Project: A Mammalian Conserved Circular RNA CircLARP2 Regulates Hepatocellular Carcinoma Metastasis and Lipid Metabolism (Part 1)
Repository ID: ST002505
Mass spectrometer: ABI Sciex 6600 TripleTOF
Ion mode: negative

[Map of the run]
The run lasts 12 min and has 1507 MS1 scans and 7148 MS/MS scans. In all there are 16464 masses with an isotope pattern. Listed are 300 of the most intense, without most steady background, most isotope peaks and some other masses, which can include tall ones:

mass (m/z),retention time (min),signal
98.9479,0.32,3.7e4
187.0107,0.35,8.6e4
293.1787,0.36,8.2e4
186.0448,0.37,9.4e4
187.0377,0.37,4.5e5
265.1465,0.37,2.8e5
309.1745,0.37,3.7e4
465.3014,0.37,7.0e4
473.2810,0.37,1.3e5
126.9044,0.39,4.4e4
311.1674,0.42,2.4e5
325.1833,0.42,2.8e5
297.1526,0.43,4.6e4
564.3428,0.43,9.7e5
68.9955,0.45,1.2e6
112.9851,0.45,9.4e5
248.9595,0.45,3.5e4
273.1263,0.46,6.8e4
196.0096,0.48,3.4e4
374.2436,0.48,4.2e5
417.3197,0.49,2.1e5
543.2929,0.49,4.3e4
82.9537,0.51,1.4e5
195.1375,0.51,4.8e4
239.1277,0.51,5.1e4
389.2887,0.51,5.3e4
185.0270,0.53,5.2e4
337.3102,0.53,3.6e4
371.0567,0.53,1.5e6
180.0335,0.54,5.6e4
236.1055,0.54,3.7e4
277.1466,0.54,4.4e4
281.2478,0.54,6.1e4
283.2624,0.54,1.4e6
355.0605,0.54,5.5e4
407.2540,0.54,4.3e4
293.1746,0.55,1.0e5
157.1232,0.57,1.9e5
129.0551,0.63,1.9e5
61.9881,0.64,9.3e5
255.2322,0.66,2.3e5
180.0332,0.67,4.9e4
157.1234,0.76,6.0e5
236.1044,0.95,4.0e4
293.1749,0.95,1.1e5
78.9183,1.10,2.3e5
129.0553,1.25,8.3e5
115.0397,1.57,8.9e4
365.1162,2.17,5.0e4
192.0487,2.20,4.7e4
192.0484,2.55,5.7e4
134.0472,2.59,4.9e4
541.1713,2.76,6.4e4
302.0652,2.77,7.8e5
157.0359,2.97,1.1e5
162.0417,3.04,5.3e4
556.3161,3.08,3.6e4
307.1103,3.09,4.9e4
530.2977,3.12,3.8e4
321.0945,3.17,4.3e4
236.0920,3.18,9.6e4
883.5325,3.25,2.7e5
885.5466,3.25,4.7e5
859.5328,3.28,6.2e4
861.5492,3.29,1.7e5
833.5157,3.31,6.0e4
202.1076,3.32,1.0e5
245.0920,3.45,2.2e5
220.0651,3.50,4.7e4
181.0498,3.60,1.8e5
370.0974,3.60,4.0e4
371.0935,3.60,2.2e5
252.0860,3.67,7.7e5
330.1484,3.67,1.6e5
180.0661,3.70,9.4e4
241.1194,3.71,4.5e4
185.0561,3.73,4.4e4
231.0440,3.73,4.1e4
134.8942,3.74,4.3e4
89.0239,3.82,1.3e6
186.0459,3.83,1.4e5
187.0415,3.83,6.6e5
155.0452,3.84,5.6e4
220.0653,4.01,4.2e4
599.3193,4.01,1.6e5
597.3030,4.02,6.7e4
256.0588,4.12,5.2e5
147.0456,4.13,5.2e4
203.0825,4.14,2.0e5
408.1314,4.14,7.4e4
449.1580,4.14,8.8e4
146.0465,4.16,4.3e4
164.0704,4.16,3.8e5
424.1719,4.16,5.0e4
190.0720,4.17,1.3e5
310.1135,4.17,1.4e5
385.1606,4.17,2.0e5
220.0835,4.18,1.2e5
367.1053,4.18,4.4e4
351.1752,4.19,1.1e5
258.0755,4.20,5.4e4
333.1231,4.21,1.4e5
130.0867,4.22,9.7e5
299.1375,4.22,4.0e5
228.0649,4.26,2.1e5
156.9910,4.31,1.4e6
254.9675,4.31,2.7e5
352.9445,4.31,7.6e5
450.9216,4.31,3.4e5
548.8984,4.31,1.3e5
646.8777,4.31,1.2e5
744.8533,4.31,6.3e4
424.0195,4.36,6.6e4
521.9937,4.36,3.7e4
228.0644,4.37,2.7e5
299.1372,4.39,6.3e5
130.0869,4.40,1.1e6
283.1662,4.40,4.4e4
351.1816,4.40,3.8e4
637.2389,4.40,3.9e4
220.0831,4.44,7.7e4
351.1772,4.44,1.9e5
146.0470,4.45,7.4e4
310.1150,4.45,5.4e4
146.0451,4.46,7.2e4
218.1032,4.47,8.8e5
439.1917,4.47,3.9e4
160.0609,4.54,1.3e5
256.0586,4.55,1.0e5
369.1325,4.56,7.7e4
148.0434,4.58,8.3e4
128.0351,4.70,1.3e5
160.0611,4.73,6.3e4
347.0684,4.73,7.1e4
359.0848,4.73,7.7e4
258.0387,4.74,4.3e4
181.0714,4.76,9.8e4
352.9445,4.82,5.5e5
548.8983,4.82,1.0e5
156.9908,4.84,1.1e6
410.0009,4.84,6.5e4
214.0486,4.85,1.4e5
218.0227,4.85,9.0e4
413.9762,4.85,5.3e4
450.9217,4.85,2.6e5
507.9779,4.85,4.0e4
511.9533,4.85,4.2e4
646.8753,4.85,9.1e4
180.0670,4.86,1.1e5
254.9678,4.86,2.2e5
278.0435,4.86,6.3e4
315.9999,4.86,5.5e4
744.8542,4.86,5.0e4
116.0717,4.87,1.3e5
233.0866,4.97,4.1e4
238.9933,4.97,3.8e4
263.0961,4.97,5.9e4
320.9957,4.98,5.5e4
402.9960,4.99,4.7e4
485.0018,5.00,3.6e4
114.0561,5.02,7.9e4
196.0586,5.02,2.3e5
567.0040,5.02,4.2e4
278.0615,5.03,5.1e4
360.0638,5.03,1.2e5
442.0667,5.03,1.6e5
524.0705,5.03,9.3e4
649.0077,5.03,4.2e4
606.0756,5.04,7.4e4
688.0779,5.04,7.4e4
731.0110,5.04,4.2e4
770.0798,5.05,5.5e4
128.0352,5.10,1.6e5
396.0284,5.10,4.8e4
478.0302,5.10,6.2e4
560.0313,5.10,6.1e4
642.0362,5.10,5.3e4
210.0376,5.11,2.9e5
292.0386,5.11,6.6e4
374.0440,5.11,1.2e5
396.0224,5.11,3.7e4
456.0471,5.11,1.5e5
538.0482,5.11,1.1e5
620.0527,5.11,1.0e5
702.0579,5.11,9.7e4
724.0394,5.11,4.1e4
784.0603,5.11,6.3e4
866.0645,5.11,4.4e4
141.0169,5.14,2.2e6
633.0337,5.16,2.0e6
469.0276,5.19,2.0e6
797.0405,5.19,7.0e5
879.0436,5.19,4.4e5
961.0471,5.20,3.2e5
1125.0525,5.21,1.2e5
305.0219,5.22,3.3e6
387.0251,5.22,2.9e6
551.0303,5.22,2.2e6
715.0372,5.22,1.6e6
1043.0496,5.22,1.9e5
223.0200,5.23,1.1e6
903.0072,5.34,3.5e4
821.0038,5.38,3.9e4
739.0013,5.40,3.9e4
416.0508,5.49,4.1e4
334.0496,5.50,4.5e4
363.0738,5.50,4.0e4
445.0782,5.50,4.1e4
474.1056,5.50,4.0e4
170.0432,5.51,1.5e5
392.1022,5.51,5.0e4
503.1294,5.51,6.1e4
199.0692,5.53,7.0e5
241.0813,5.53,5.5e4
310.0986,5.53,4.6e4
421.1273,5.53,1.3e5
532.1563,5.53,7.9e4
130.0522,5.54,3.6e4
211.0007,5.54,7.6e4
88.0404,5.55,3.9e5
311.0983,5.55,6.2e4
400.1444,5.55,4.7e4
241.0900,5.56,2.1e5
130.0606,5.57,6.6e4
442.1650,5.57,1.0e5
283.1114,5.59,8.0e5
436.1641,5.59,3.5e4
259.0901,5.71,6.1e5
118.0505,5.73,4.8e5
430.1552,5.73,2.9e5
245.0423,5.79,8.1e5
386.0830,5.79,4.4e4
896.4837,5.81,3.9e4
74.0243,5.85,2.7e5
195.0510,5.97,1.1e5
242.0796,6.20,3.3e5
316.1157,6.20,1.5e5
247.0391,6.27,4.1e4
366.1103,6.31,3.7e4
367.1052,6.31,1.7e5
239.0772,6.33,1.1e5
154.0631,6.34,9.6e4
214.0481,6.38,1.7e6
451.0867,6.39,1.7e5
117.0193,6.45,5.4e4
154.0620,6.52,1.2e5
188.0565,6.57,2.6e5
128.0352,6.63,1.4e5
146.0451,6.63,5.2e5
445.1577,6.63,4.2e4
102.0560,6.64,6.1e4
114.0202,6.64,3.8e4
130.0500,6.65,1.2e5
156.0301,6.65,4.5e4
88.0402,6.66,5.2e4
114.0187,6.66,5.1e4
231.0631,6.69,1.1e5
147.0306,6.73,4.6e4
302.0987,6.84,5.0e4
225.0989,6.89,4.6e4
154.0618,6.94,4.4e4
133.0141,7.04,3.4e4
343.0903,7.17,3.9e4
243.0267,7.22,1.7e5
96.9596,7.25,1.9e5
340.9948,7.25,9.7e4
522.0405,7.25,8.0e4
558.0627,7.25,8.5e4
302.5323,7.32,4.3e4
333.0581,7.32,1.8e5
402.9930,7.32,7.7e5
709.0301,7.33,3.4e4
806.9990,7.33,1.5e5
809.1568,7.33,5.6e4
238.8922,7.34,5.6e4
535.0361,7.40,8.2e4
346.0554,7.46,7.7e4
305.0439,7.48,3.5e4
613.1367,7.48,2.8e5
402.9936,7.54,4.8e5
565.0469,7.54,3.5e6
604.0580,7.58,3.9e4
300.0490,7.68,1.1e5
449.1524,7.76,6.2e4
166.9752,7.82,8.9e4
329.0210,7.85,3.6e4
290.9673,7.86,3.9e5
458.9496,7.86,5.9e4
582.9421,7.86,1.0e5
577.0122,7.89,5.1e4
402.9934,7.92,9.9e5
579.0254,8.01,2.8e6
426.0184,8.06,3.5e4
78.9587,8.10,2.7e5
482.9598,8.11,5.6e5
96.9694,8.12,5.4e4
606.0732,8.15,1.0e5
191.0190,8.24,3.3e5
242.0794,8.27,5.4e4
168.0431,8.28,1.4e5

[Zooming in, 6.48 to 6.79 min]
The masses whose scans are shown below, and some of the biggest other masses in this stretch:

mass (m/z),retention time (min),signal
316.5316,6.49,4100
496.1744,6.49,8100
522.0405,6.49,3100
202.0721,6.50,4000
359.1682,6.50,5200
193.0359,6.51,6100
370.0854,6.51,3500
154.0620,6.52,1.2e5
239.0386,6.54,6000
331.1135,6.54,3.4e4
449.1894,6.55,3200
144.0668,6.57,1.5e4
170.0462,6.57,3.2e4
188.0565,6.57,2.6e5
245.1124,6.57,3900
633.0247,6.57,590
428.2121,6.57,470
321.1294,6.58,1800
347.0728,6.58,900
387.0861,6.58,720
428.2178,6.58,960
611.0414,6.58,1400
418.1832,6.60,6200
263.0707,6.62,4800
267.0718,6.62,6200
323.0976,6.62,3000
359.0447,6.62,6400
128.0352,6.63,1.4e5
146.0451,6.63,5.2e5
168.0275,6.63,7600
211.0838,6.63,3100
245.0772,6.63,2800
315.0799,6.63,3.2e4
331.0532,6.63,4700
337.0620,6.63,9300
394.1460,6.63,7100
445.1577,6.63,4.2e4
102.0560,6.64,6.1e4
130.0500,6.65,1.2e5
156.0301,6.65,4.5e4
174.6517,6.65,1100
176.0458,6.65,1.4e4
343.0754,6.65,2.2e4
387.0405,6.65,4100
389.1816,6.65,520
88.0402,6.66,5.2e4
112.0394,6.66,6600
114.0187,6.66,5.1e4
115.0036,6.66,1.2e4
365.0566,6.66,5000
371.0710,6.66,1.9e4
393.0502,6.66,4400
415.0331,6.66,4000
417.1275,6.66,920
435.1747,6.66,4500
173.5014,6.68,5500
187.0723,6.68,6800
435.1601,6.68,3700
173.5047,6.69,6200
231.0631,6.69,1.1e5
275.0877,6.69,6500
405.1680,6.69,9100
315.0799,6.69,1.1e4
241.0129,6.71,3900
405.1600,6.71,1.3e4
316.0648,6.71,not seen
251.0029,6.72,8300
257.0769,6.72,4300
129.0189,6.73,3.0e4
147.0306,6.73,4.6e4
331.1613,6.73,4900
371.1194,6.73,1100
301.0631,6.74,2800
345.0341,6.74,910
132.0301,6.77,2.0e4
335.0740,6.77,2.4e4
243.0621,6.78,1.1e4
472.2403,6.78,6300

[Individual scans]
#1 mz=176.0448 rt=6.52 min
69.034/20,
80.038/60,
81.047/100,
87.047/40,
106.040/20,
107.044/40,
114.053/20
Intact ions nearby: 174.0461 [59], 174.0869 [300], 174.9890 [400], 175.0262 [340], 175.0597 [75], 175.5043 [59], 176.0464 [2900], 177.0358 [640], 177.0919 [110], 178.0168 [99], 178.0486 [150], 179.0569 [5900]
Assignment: Likely histidine, NC(Cc1c[nH]cn1)C(=O)O (C6H9N3O2, [M+Na-2H]-). Likely class: Carboxylic acids and derivatives. Another ion of the same compound would help confirm this.

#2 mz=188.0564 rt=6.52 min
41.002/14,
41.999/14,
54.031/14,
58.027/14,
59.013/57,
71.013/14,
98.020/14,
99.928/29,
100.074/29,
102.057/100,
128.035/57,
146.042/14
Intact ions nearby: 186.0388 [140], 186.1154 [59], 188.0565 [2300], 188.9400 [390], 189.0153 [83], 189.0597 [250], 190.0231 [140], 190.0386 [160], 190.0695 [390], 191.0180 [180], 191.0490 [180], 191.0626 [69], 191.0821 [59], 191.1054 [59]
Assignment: C7H11NO5, [M-H]-: N-acetyl-dl-glutamic acid or an isomer (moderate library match). CC(O)=NC(CCC(=O)O)C(=O)O. (Organic acids and derivatives / Carboxylic acids and derivatives)

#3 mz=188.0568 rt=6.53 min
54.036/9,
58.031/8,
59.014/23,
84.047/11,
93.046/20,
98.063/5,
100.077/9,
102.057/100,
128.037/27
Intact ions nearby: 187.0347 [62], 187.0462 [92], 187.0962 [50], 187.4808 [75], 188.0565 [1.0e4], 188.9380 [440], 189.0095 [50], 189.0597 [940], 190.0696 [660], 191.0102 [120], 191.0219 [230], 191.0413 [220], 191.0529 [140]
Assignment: C7H11NO5, seen as [M-H]-. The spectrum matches N-acetyl-dl-glutamic acid, CC(O)=NC(CCC(=O)O)C(=O)O (MSI level 2). (Organic acids and derivatives / Carboxylic acids and derivatives)

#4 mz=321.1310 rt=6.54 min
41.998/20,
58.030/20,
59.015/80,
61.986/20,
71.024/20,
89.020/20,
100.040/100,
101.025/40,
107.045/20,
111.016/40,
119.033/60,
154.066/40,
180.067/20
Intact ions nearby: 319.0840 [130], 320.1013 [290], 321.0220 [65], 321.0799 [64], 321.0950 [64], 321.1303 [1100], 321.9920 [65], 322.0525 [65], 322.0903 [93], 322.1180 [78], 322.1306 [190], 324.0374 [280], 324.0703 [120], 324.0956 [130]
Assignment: Peaks explained: 100.040 C4H6NO2-, 59.015 C2H3O2-. Tentative composition C12H21N2O8-.

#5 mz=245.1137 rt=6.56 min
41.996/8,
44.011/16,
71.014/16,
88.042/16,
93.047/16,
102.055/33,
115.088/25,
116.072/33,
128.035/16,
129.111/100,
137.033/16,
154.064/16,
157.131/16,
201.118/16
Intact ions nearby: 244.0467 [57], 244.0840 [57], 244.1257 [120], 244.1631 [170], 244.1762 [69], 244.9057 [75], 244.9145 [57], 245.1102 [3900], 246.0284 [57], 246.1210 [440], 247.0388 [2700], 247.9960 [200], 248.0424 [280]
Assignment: Likely formula C10H18N2O5 ([M-H]-, ion C10H17N2O5-). Likely class: Carboxylic acids and derivatives. A better scan would help confirm this.

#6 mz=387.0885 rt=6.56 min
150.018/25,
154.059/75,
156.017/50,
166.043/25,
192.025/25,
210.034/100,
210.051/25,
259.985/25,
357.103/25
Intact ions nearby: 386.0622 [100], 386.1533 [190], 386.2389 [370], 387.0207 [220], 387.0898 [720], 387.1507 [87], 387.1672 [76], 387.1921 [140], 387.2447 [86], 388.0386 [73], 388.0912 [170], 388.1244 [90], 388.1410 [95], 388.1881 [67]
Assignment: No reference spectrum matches. No confident formula.

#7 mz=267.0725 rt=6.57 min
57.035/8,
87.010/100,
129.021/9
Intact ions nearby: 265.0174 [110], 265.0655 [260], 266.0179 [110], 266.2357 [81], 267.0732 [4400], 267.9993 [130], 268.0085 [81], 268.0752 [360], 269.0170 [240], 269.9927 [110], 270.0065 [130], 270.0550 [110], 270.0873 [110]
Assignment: Composition C9H15O9-; not identified further.

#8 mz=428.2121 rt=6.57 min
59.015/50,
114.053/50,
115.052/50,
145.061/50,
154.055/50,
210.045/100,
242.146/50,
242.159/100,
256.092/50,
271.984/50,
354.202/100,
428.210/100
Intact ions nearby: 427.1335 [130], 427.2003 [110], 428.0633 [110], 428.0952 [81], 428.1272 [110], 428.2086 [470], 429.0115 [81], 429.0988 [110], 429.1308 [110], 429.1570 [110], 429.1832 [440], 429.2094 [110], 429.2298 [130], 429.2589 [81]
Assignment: Likely formula C18H31N5O7 ([M-H]-, ion C18H30N5O7-). A better scan would help confirm this. The spectrum may be mixed.

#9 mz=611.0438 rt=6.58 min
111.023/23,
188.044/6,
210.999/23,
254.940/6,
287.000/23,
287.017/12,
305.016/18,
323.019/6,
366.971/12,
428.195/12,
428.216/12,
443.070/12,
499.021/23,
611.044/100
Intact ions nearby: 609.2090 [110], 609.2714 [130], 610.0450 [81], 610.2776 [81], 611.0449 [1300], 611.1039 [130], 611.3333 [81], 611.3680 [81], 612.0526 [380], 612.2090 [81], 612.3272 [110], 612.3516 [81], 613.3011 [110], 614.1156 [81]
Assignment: Tentative composition C18H21N4O16P2-.

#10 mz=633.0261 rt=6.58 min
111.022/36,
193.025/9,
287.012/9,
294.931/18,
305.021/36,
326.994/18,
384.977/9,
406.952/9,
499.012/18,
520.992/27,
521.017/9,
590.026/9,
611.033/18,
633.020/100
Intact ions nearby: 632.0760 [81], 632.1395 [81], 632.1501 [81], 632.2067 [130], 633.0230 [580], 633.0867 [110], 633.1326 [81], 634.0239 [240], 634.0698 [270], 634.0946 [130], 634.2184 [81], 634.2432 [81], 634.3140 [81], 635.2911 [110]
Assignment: [M+Na-2H]- of C18H22N4O16P2; best candidate, uncertain: O=c1ccn(C2OC3COP(=O)(O)OC4C(COP(=O)(O)OC3C2O)OC(n2ccc(=O)[nH]c2=O)C4O)c(=O)[nH]1. Another ion of the same compound would help confirm this.

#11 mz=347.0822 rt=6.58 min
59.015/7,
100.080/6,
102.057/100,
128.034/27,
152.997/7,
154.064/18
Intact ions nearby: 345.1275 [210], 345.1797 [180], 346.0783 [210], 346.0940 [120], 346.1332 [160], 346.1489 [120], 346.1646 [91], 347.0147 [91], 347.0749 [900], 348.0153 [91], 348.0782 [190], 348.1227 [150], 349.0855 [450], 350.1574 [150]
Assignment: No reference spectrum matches. No confident formula. Low-mass fragments fit 102.057 C4H8NO2-, 59.015 C2H3O2-.

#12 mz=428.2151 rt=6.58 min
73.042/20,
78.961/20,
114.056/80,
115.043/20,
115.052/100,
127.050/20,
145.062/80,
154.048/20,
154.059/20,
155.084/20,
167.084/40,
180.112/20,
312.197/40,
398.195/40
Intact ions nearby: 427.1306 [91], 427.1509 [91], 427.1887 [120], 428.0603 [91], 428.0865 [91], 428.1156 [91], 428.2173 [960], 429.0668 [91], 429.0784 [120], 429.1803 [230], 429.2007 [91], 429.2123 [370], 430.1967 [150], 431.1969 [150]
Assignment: Likely formula C18H31N5O7 ([M-H]-, ion C18H30N5O7-). A better scan would help confirm this.

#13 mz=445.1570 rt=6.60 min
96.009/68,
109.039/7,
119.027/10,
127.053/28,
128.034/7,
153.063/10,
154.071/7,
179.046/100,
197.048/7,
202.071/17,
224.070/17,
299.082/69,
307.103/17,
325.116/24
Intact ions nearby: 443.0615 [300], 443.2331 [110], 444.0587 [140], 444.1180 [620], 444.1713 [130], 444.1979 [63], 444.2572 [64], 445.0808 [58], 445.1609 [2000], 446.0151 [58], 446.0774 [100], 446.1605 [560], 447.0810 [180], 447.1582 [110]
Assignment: Likely metal adduct ion.

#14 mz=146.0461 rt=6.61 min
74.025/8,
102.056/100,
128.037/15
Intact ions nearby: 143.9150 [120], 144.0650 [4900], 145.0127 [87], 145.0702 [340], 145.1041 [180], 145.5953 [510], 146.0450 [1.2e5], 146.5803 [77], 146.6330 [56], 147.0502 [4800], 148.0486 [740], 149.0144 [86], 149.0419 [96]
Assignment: Level 2: glutamic acid | C5H9NO4 | [M-H]- | NC(CCC(=O)O)C(=O)O. (Carboxylic acids and derivatives)

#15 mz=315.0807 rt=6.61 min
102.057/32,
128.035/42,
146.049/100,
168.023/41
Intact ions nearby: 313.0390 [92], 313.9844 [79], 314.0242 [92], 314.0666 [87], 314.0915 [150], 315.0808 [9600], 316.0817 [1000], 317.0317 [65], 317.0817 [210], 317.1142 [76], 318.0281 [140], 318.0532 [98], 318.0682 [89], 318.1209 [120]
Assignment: Elutes with scan 14, and the two masses fit one molecule, C5H9NO4, as [M-H]- there and [2M+Na-2H]- here. Without that clue: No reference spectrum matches. Ranked ion formulas (unconfirmed): C16H15N2O3S-, score 0.67. If right, neutral C16H16N2O3S, [M-H]-. If C16H15N2O3S-: fragments: 128.035 C5H6NO3-, 102.057 C4H8NO2-.

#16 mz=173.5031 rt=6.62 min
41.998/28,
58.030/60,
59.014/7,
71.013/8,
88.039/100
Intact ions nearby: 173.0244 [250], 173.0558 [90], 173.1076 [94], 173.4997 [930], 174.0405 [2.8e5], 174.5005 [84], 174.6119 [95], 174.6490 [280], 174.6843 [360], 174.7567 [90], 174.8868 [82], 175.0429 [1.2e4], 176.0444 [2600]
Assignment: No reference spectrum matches. No confident formula.

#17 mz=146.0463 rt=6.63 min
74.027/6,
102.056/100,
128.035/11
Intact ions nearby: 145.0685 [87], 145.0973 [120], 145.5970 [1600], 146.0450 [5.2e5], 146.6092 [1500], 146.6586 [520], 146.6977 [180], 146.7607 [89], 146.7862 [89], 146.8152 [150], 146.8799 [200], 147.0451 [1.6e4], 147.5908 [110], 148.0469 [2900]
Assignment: Fragment formulas: 128.035 C5H6NO3-, 102.056 C4H8NO2-. glutamic acid, C5H9NO4, [M-H]-, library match (level 2). SMILES NC(CCC(=O)O)C(=O)O. (Organic acids and derivatives > Carboxylic acids and derivatives)

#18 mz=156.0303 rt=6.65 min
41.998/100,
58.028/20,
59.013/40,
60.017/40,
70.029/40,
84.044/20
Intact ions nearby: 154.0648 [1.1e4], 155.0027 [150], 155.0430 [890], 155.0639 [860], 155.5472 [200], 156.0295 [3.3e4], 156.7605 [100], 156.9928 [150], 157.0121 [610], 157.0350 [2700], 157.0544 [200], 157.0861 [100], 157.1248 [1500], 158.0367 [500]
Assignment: Fragments: 84.044 C4H6NO-, 70.029 C3H4NO-, 59.013 C2H3O2-, 58.028 C2H4NO-, 41.998 CNO-. Likely formula C6H7NO4 ([M-H]-, ion C6H6NO4-).
Candidates for C6H7NO4 [M-H]-, with the chance of each:
- CC(=O)NC(=O)C=CC(=O)O (in silico) 6%
- N-(2,5-dioxooxolan-3-yl)acetamide, CC(=O)NC1CC(=O)OC1=O 5%
- CC(=O)N1C(=O)CC1C(=O)O (in silico) 5%
- something else 84%

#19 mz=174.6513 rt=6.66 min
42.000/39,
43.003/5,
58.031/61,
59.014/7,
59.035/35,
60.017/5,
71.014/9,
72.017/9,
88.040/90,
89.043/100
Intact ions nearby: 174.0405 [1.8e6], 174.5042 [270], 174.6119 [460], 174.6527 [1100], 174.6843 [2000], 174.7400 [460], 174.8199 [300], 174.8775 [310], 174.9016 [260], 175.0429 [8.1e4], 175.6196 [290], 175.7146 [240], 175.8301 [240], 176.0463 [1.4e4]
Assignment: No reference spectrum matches. No confident formula. The spectrum may be mixed.

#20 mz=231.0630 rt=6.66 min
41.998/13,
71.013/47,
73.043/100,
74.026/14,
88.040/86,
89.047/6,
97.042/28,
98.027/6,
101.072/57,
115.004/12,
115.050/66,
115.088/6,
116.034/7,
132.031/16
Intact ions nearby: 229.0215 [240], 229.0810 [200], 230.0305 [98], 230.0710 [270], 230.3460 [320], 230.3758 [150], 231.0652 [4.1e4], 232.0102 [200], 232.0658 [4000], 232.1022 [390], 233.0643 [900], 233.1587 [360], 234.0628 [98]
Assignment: Composition C8H11N2O6-; not identified further. Likely class: Carboxylic acids and derivatives.

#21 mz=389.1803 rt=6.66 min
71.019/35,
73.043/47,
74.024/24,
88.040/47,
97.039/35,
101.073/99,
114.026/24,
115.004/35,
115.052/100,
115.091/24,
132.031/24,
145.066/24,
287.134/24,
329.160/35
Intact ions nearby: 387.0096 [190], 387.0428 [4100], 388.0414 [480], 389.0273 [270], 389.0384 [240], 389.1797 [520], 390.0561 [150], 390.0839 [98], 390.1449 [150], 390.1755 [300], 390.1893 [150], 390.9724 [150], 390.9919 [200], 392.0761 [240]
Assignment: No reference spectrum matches. No confident formula. Mass differences fit C2H4O2 to 329.160. Low-mass fragments fit 115.004 C4H3O4-, 101.073 C4H9N2O-, 88.040 C3H6NO2-, 74.024 C2H4NO2-.

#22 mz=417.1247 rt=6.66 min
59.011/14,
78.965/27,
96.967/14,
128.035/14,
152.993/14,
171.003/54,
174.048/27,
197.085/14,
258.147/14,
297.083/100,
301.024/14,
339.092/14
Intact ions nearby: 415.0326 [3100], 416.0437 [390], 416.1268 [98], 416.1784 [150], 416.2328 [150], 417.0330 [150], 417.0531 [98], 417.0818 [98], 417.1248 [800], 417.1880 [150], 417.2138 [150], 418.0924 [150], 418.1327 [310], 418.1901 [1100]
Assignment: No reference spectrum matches. Ranked ion formulas (unconfirmed): C15H21N4O10-, score 0.12.

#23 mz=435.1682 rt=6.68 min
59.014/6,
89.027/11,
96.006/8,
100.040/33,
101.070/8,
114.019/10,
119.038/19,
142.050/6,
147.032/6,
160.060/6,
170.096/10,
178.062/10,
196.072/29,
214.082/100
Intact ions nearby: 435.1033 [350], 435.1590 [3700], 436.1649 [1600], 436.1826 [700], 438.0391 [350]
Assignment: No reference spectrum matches. Ranked ion formulas (unconfirmed): C23H23N4O5-, score 0.47. Low-mass fragments fit 114.019 C4H4NO3-, 101.070 C4H9N2O-, 59.014 C2H3O2-.

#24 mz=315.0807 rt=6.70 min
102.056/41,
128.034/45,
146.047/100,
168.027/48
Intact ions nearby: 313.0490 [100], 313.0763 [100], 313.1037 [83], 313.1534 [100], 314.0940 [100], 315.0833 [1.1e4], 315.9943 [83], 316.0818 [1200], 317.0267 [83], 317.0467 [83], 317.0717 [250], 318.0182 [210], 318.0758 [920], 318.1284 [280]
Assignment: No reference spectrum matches. Ranked ion formulas (unconfirmed): C16H15N2O3S-, score 0.65. If right, neutral C16H16N2O3S, [M-H]-. Low-mass fragments fit 102.056 C4H8NO2-.

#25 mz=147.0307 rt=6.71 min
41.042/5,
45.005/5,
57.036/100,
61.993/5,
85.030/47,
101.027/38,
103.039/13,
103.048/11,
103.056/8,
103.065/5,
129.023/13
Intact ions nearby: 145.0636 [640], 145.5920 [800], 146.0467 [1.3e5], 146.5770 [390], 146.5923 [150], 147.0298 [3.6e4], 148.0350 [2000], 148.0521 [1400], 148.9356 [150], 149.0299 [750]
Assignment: Composition C5H7O5-; not identified further. A better scan would help confirm this.

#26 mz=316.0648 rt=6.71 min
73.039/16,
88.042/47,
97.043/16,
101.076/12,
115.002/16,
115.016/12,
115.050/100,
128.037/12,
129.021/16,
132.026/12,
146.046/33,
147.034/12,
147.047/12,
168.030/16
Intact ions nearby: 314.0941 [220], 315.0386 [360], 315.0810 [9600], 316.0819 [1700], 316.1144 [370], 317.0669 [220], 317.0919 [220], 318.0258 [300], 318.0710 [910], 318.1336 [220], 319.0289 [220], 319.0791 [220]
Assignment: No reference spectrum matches. No confident formula. Low-mass fragments fit 115.002 C4H3O4-, 88.042 C3H6NO2-, 73.039 C2H5N2O-.

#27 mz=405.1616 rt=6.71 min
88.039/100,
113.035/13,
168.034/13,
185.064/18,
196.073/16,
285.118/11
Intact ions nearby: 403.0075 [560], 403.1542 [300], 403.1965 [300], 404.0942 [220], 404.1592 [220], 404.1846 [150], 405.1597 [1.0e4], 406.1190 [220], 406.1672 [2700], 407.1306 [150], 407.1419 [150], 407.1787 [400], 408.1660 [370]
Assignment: Likely formula C15H26N4O9 ([M-H]-, ion C15H25N4O9-).
Candidates for C15H26N4O9 [M-H]-, with the chance of each:
- CC(=O)NC1C(NC(=O)CC(N)C(=O)NC(C)C(=O)O)OC(CO)C(O)C1O (in silico) 16%
- something else 84%

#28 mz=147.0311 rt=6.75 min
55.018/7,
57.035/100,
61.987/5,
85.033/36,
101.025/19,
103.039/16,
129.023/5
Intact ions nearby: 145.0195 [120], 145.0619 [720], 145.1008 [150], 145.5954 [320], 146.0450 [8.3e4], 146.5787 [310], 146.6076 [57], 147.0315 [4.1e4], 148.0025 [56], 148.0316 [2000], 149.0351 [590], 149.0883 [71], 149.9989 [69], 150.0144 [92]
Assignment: Assigned ions: 103.039 C4H7O3-, 101.025 C4H5O3-, 57.035 C3H5O-, 55.018 C3H3O-. Composition C5H7O5-; not identified further.

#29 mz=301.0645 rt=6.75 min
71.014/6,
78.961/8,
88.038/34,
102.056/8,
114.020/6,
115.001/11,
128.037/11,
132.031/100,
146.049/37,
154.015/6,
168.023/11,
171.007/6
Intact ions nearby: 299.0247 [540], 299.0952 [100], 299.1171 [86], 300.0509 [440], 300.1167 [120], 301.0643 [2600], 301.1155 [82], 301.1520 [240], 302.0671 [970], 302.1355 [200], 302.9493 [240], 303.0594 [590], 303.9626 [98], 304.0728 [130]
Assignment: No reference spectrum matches. No confident formula. Low-mass fragments fit 114.020 C4H4NO3-, 102.056 C4H8NO2-, 71.014 C3H3O2-.

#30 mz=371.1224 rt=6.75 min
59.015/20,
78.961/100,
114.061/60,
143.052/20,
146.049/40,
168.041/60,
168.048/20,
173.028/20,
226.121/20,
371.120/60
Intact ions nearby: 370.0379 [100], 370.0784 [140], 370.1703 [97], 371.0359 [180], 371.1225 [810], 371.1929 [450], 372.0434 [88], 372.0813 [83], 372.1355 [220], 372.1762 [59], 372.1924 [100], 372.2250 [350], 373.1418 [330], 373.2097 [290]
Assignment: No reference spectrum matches. No confident formula. Mass differences fit C8H13NO5 to 168.041. Low-mass fragments fit 59.015 C2H3O2-.

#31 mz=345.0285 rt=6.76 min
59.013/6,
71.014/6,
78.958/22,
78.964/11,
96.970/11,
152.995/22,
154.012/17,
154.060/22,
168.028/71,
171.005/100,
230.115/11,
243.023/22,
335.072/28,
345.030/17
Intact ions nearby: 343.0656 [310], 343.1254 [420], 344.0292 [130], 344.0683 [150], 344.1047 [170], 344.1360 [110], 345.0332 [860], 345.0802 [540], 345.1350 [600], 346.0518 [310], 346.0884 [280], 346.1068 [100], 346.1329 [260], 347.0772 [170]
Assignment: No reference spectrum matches. No confident formula. Low-mass fragments fit 71.014 C3H3O2-, 59.013 C2H3O2-.

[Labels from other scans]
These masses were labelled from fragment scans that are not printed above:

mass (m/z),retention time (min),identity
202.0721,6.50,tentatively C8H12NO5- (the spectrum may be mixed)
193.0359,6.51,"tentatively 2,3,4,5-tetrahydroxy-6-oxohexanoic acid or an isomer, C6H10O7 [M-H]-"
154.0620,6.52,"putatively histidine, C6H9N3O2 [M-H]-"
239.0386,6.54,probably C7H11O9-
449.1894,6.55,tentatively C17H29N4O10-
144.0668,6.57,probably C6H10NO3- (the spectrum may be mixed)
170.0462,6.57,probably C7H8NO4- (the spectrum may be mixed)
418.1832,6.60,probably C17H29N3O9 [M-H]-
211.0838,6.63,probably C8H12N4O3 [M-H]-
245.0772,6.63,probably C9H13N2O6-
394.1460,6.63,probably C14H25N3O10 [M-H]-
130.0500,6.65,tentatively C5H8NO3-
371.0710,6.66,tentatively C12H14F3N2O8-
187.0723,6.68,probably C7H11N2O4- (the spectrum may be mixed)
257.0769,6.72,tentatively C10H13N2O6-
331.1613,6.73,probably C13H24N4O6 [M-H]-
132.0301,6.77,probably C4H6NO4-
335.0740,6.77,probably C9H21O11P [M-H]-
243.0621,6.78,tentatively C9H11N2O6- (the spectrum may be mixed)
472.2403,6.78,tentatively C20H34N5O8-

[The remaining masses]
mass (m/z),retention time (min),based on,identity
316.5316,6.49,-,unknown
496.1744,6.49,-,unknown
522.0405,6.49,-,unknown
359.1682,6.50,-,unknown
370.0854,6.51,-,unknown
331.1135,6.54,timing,probably [2M+Na-2H]- of the molecule that gives 154.0620 (putatively histidine)
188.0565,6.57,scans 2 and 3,"putatively N-acetyl-dl-glutamic acid, C7H11NO5 [M-H]-"
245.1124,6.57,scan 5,probably C10H18N2O5 [M-H]-
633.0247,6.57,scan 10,"tentatively O=c1ccn(C2OC3COP(=O)(O)OC4C(COP(=O)(O)OC3C2O)OC(n2ccc(=O)[nH]c2=O)C4O)c(=O)[nH]1, C18H22N4O16P2 [M+Na-2H]-"
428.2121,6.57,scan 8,probably C18H31N5O7 [M-H]- (the spectrum may be mixed)
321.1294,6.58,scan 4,tentatively C12H21N2O8-
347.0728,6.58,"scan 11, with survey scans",probably an isotope peak of 345.0782
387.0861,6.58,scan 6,unknown
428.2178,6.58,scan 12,probably C18H31N5O7 [M-H]-
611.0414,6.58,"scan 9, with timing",probably [M-H]- of the molecule that gives 633.0247 (C18H22N4O16P2)
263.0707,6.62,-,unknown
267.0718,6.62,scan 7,C9H15O9-
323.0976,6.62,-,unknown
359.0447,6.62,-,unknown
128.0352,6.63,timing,probably [M-H-H2O]- of the molecule that gives 146.0451 (putatively glutamic acid)
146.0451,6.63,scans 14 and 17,"putatively glutamic acid, C5H9NO4 [M-H]-"
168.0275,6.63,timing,probably [M+Na-2H]- of the molecule that gives 146.0451 (putatively glutamic acid)
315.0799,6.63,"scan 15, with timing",probably [2M+Na-2H]- of the molecule that gives 146.0451 (putatively glutamic acid)
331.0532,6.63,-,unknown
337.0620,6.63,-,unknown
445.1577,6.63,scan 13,probably a metal adduct ion
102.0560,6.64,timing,probably an in-source fragment of the molecule that gives 146.0451 (putatively glutamic acid)
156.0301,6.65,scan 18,probably C6H7NO4 [M-H]-
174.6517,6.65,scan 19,unknown
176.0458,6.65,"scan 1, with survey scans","probably an isotope peak of 174.0405, and not the ion that its scan alone suggests"
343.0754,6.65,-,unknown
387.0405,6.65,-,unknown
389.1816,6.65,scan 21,unknown
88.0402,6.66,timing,probably an in-source fragment of the molecule that gives 231.0631 (C8H11N2O6-)
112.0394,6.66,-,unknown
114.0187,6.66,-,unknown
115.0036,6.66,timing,probably an in-source fragment of the molecule that gives 231.0631 (C8H11N2O6-)
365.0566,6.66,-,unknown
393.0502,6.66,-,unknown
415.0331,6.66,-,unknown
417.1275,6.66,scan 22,unknown
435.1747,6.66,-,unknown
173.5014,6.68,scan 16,unknown
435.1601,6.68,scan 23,unknown
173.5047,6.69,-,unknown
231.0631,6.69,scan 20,C8H11N2O6-
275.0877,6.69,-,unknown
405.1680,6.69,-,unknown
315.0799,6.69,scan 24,unknown
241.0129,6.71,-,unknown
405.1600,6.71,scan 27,probably C15H26N4O9 [M-H]-
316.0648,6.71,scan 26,unknown
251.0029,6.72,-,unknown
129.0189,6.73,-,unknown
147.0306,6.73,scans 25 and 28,probably C5H7O5-
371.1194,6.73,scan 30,unknown
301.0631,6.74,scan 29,unknown
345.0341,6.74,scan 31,unknown

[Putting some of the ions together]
- At 6.52 min, 2 masses probably come from one molecule, putatively histidine (C6H9N3O2): 154.0620 [M-H]- and 331.1135 [2M+Na-2H]-.
- At 6.57 min, 2 masses probably come from one molecule, tentatively O=c1ccn(C2OC3COP(=O)(O)OC4C(COP(=O)(O)OC3C2O)OC(n2ccc(=O)[nH]c2=O)C4O)c(=O)[nH]1 (C18H22N4O16P2): 633.0247 [M+Na-2H]- and 611.0414 [M-H]-.
- At 6.63 min, 5 masses probably come from one molecule, putatively glutamic acid (C5H9NO4): 146.0451 [M-H]-, 168.0275 [M+Na-2H]-, 128.0352 [M-H-H2O]-, 315.0799 [2M+Na-2H]- and 102.0560 fragment.